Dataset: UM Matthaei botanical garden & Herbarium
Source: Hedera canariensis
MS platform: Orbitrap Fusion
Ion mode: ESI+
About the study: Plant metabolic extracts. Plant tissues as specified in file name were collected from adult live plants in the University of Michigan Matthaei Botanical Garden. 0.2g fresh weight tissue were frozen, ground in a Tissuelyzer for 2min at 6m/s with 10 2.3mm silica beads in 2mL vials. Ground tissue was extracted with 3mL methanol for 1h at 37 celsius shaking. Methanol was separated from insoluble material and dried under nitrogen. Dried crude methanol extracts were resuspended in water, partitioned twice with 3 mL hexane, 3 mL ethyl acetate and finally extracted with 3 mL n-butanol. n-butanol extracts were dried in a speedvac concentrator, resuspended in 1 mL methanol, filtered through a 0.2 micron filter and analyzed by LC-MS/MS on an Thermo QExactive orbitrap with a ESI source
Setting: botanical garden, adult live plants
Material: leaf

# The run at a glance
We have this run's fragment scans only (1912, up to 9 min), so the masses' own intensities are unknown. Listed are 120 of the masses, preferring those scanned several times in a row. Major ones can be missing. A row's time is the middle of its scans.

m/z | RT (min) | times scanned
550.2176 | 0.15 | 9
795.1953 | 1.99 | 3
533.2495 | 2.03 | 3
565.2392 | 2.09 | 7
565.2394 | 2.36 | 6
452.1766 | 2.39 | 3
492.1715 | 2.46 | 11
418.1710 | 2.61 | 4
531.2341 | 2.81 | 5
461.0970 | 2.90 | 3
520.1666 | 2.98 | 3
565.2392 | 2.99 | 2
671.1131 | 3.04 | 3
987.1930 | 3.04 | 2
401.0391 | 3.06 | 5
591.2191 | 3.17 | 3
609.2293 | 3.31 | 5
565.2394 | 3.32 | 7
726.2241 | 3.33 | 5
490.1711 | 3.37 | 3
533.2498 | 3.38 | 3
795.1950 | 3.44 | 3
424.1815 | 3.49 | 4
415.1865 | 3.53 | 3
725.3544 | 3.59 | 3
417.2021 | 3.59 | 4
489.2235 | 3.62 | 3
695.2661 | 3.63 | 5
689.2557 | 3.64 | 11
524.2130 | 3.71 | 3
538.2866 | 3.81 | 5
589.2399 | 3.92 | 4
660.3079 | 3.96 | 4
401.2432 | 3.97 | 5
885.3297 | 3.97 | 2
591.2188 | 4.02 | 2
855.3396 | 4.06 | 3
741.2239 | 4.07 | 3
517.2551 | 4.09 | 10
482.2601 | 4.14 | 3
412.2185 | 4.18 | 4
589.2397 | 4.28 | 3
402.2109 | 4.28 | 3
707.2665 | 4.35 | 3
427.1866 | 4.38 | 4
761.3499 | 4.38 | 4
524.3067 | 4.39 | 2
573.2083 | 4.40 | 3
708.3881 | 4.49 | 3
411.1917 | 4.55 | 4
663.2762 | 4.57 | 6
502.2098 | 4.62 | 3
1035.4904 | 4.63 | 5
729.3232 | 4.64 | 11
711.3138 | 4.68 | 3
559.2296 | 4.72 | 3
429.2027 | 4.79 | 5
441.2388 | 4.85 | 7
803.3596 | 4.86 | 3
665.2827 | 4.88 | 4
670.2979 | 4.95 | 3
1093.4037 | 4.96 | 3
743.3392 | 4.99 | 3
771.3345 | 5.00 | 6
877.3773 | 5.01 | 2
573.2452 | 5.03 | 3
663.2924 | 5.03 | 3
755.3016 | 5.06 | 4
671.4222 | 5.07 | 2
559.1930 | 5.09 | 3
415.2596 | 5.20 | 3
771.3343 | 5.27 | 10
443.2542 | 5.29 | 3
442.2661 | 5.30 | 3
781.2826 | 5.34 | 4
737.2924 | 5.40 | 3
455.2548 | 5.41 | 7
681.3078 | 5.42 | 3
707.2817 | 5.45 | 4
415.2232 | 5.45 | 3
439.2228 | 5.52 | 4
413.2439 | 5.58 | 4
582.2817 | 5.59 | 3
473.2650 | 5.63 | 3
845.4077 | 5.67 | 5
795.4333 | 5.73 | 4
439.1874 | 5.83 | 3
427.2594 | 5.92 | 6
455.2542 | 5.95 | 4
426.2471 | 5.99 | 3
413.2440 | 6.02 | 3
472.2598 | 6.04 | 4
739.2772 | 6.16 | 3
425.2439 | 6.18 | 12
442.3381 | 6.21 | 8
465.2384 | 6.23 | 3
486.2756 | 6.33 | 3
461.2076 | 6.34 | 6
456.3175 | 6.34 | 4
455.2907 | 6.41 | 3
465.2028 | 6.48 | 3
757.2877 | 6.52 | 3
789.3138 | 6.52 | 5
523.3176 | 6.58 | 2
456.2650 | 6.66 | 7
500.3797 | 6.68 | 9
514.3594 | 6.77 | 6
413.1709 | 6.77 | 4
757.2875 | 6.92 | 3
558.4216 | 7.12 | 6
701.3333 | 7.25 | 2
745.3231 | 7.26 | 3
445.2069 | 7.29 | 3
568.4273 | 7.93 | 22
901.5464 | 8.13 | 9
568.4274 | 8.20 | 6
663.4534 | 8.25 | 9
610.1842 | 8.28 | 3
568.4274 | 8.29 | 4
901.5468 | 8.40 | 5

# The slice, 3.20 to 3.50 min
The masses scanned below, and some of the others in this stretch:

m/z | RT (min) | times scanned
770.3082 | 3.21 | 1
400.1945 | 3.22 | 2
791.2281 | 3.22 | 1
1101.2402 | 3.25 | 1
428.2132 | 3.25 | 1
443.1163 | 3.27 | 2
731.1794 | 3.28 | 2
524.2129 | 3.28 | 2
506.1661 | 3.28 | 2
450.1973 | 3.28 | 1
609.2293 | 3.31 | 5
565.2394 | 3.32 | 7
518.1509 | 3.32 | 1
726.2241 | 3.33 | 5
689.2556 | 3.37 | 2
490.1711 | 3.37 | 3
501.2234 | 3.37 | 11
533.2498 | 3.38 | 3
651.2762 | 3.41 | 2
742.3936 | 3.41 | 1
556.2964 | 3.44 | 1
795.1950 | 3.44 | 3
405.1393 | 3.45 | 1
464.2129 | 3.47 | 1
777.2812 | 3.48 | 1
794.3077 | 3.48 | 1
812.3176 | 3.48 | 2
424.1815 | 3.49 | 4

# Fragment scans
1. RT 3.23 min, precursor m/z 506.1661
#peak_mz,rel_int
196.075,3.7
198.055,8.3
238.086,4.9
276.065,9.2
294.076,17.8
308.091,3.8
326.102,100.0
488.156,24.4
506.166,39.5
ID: Likely formula C24H27NO11 ([M+H]+, ion C24H28NO11+). Estimated probability 0.80.
Annotated peaks:
198.055 C12H8NO2+
238.086 C15H12NO2+
294.076 C17H12NO4+
326.102 C18H16NO5+
488.156 C24H26NO10+
506.166 C24H28NO11+ (precursor)

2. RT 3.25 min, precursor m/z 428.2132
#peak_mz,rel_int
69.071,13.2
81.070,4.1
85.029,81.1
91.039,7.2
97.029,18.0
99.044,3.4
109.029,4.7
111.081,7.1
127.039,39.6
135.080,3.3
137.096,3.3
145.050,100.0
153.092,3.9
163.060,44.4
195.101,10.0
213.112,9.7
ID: Likely formula C17H30O11 ([M+NH4]+, ion C17H34NO11+). Estimated probability 0.99.
Structure candidates for C17H30O11 [M+NH4]+, most likely first:
CC(C)=CCOC1OC(COC2OC(CO)C(O)C(O)C2O)C(O)C(O)C1O: 0.35
Lentztrehalose B, CC(C)=CCOC1C(CO)OC(OC2OC(CO)C(O)C(O)C2O)C(O)C1O: 0.03
something else: 0.62
Annotated peaks:
69.071 C5H9+
81.070 C6H9+
85.029 C4H5O2+
91.039 C3H7O3+
97.029 C5H5O2+
109.029 C6H5O2+
111.081 C7H11O+
127.039 C6H7O3+
145.050 C6H9O4+
163.060 C6H11O5+
195.101 C11H15O3+
213.112 C11H17O4+

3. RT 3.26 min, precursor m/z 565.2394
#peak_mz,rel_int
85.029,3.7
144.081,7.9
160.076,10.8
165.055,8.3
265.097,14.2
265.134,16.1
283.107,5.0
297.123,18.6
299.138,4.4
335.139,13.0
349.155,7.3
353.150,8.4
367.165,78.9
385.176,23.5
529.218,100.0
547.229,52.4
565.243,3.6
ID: Ion formula probably C27H37N2O11+. Estimated probability 0.71.
Annotated peaks:
144.081 C10H10N+
160.076 C10H10NO+
165.055 C9H9O3+
265.097 C16H13N2O2+
265.134 C17H17N2O+
283.107 C16H15N2O3+
297.123 C17H17N2O3+
353.150 C20H21N2O4+
367.165 C21H23N2O4+
385.176 C21H25N2O5+
529.218 C27H33N2O9+
547.229 C27H35N2O10+
565.243 C27H37N2O11+ (precursor)

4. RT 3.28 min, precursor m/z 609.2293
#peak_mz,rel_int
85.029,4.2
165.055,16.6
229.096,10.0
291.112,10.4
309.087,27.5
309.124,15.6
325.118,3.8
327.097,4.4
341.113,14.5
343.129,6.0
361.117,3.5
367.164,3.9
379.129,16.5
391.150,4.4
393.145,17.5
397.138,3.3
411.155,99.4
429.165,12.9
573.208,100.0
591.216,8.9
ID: Likely formula C28H36N2O13 ([M+H]+, ion C28H37N2O13+). Estimated probability 0.74.
Annotated peaks:
85.029 C4H5O2+
165.055 C9H9O3+
229.096 C13H13N2O2+
291.112 C18H15N2O2+
309.087 C17H13N2O4+
309.124 C18H17N2O3+
341.113 C18H17N2O5+
343.129 C18H19N2O5+
391.150 C19H23N2O7+
411.155 C22H23N2O6+
429.165 C22H25N2O7+
573.208 C28H33N2O11+

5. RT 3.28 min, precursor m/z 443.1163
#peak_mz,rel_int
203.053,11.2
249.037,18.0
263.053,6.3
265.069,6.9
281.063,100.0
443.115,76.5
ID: Likely formula C17H24O12 ([M+Na]+, ion C17H24NaO12+). Estimated probability 1.00. Class: Prenol lipids.
Annotated peaks:
203.053 C6H12NaO6+
249.037 C10H10NaO6+
263.053 C11H12NaO6+
265.069 C11H14NaO6+
281.063 C11H14NaO7+
443.115 C17H24NaO12+ (precursor)

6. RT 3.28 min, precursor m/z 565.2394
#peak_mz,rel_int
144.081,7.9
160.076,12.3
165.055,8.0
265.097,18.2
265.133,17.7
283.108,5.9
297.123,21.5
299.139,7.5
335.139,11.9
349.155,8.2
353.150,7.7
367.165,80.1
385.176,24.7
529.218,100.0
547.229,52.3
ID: Ion formula probably C27H37N2O11+. Estimated probability 0.71.
Annotated peaks:
144.081 C10H10N+
160.076 C10H10NO+
165.055 C9H9O3+
265.097 C16H13N2O2+
265.133 C17H17N2O+
283.108 C16H15N2O3+
297.123 C17H17N2O3+
299.139 C17H19N2O3+
353.150 C20H21N2O4+
367.165 C21H23N2O4+
385.176 C21H25N2O5+
529.218 C27H33N2O9+
547.229 C27H35N2O10+

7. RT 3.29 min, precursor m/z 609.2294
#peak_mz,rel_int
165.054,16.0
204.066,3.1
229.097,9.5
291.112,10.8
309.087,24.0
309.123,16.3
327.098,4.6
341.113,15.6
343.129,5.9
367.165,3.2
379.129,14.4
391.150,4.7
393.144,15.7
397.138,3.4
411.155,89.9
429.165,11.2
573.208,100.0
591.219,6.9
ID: Likely formula C28H36N2O13 ([M+H]+, ion C28H37N2O13+). Estimated probability 0.74.
Annotated peaks:
165.054 C9H9O3+
229.097 C13H13N2O2+
291.112 C18H15N2O2+
309.087 C17H13N2O4+
309.123 C18H17N2O3+
327.098 C17H15N2O5+
341.113 C18H17N2O5+
343.129 C18H19N2O5+
391.150 C19H23N2O7+
411.155 C22H23N2O6+
429.165 C22H25N2O7+
573.208 C28H33N2O11+
591.219 C28H35N2O12+

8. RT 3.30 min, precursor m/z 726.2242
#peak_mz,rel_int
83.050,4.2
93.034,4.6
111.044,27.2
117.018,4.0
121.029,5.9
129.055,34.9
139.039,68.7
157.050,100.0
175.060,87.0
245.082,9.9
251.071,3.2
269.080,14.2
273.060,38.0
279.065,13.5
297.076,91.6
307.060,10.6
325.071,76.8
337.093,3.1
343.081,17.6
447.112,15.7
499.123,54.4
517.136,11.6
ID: Ion formula C32H40NO18+; adduct and structure open. Estimated probability 0.94.
Annotated peaks:
83.050 C5H7O+
93.034 C6H5O+
111.044 C6H7O2+
121.029 C7H5O2+
129.055 C6H9O3+
139.039 C7H7O3+
157.050 C7H9O4+
175.060 C7H11O5+
245.082 C14H13O4+
269.080 C16H13O4+
273.060 C11H13O8+
279.065 C17H11O4+
297.076 C17H13O5+
307.060 C18H11O5+
325.071 C18H13O6+
343.081 C18H15O7+
499.123 C25H23O11+
517.136 C25H25O12+

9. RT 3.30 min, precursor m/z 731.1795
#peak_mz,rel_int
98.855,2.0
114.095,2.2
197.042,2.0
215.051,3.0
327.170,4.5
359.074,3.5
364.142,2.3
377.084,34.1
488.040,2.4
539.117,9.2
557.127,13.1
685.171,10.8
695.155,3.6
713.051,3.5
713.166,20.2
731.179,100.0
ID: Ion formula C32H36NaO18+; adduct and structure open. Estimated probability 1.00.
Annotated peaks:
197.042 C7H10NaO5+
359.074 C16H16NaO8+
377.084 C16H18NaO9+
557.127 C25H26NaO13+
731.179 C32H36NaO18+ (precursor)

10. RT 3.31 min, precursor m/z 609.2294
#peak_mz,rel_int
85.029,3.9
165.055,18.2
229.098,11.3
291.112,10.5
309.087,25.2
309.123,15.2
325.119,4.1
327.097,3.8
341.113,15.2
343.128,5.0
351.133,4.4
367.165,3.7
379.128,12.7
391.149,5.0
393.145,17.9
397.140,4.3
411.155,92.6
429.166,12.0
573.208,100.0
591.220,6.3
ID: Likely formula C28H36N2O13 ([M+H]+, ion C28H37N2O13+). Estimated probability 0.74.
Annotated peaks:
165.055 C9H9O3+
229.098 C13H13N2O2+
309.087 C17H13N2O4+
309.123 C18H17N2O3+
325.119 C18H17N2O4+
341.113 C18H17N2O5+
343.128 C18H19N2O5+
397.140 C21H21N2O6+
411.155 C22H23N2O6+
429.166 C22H25N2O7+
573.208 C28H33N2O11+
591.220 C28H35N2O12+

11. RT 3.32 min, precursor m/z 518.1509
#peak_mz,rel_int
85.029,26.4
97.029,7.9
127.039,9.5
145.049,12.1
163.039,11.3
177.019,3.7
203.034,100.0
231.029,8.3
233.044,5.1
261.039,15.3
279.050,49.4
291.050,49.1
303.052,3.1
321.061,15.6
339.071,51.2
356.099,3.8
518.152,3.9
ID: Likely formula C21H24O14 ([M+NH4]+, ion C21H28NO14+). Estimated probability 0.99.
Annotated peaks:
85.029 C4H5O2+
97.029 C5H5O2+
127.039 C6H7O3+
145.049 C6H9O4+
163.039 C9H7O3+
203.034 C11H7O4+
231.029 C12H7O5+
233.044 C12H9O5+
261.039 C13H9O6+
279.050 C13H11O7+
291.050 C14H11O7+
321.061 C15H13O8+
339.071 C15H15O9+
518.152 C21H28NO14+ (precursor)

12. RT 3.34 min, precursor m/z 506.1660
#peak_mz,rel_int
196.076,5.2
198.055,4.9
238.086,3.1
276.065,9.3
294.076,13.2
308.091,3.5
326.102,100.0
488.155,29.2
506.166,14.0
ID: Ion formula probably C24H28NO11+. Estimated probability 0.82.
Annotated peaks:
196.076 C13H10NO+
198.055 C12H8NO2+
276.065 C17H10NO3+
294.076 C17H12NO4+
326.102 C18H16NO5+
488.155 C24H26NO10+
506.166 C24H28NO11+ (precursor)

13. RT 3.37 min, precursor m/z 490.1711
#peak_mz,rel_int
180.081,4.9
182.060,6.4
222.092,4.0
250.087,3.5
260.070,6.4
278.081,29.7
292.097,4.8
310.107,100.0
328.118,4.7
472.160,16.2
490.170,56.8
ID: Ion formula probably C24H28NO10+. Estimated probability 0.78.
Annotated peaks:
180.081 C13H10N+
182.060 C12H8NO+
222.092 C15H12NO+
260.070 C17H10NO2+
278.081 C17H12NO3+
292.097 C18H14NO3+
310.107 C18H16NO4+
328.118 C18H18NO5+
472.160 C24H26NO9+
490.170 C24H28NO10+ (precursor)

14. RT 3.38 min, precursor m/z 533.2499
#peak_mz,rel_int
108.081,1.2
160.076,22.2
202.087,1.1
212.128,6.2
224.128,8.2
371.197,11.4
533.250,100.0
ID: Likely formula C27H36N2O9 ([M+H]+, ion C27H37N2O9+). Estimated probability 1.00. Class: Corynanthean-type alkaloids.
Structure candidates for C27H36N2O9 [M+H]+, most likely first:
CC=C1CN2CCc3c([nH]c4cccc(OC5OC(CO)C(O)C(O)C5O)c34)C2CC1C(CO)C(=O)OC (in silico): 0.15
something else: 0.85
Annotated peaks:
108.081 C7H10N+
160.076 C10H10NO+
202.087 C12H12NO2+
212.128 C11H18NO3+
224.128 C12H18NO3+
371.197 C21H27N2O4+
533.250 C27H37N2O9+ (precursor)

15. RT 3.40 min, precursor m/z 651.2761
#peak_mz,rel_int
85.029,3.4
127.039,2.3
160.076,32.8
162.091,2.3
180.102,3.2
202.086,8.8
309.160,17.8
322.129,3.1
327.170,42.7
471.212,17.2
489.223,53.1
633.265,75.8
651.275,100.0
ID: Likely formula C31H42N2O13 ([M+H]+, ion C31H43N2O13+). Estimated probability 0.95. Class: Macroline alkaloids.
Annotated peaks:
85.029 C4H5O2+
160.076 C10H10NO+
180.102 C10H14NO2+
202.086 C12H12NO2+
309.160 C19H21N2O2+
322.129 C16H20NO6+
327.170 C19H23N2O3+
471.212 C25H31N2O7+
489.223 C25H33N2O8+
633.265 C31H41N2O12+
651.275 C31H43N2O13+ (precursor)

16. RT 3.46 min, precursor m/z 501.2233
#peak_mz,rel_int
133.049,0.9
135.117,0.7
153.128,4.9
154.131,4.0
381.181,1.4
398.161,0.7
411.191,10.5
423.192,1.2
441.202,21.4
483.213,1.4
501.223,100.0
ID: Likely formula C26H32N2O8 ([M+H]+, ion C26H33N2O8+). Estimated probability 0.74.
Annotated peaks:
133.049 C5H9O4+
153.128 C10H17O+
381.181 C22H25N2O4+
411.191 C23H27N2O5+
423.192 C24H27N2O5+
441.202 C24H29N2O6+
483.213 C26H31N2O7+
501.223 C26H33N2O8+ (precursor)

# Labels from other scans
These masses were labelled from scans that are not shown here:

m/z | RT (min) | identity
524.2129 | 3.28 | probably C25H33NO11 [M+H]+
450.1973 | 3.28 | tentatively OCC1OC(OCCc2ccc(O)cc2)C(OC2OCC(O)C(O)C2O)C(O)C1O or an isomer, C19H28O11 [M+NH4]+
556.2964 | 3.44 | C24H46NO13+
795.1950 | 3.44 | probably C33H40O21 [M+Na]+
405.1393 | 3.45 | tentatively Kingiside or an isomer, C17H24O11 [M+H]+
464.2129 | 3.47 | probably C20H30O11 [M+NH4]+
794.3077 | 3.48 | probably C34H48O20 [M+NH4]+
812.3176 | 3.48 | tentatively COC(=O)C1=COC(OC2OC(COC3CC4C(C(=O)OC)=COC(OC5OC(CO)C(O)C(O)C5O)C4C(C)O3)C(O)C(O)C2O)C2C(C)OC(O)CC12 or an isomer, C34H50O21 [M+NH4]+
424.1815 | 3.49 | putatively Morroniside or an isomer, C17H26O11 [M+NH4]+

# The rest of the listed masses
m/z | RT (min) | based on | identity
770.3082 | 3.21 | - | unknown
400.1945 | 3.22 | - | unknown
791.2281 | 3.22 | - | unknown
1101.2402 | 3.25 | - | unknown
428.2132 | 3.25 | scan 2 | probably C17H30O11 [M+NH4]+
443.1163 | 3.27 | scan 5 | probably C17H24O12 [M+Na]+
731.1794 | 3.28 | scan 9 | C32H36NaO18+
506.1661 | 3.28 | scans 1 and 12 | probably C24H27NO11 [M+H]+
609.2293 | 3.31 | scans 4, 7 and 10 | probably C28H36N2O13 [M+H]+
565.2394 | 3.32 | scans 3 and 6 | tentatively C27H37N2O11+
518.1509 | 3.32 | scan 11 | probably C21H24O14 [M+NH4]+
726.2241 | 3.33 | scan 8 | C32H40NO18+
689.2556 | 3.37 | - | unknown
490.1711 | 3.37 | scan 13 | tentatively C24H28NO10+
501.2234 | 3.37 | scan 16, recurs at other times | probably C26H32N2O8 [M+H]+ (perhaps background, or a peak's tail)
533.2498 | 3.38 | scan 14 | probably C27H36N2O9 [M+H]+
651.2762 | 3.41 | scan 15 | probably C31H42N2O13 [M+H]+
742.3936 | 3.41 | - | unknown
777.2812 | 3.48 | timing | probably [M+H-H2O]+ of the molecule that gives 812.3176 (C34H50O21)

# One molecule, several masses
- At 3.48 min, 2 masses probably come from one molecule, tentatively COC(=O)C1=COC(OC2OC(COC3CC4C(C(=O)OC)=COC(OC5OC(CO)C(O)C(O)C5O)C4C(C)O3)C(O)C(O)C2O)C2C(C)OC(O)CC12 or an isomer (C34H50O21): 812.3176 [M+NH4]+ and 777.2812 [M+H-H2O]+.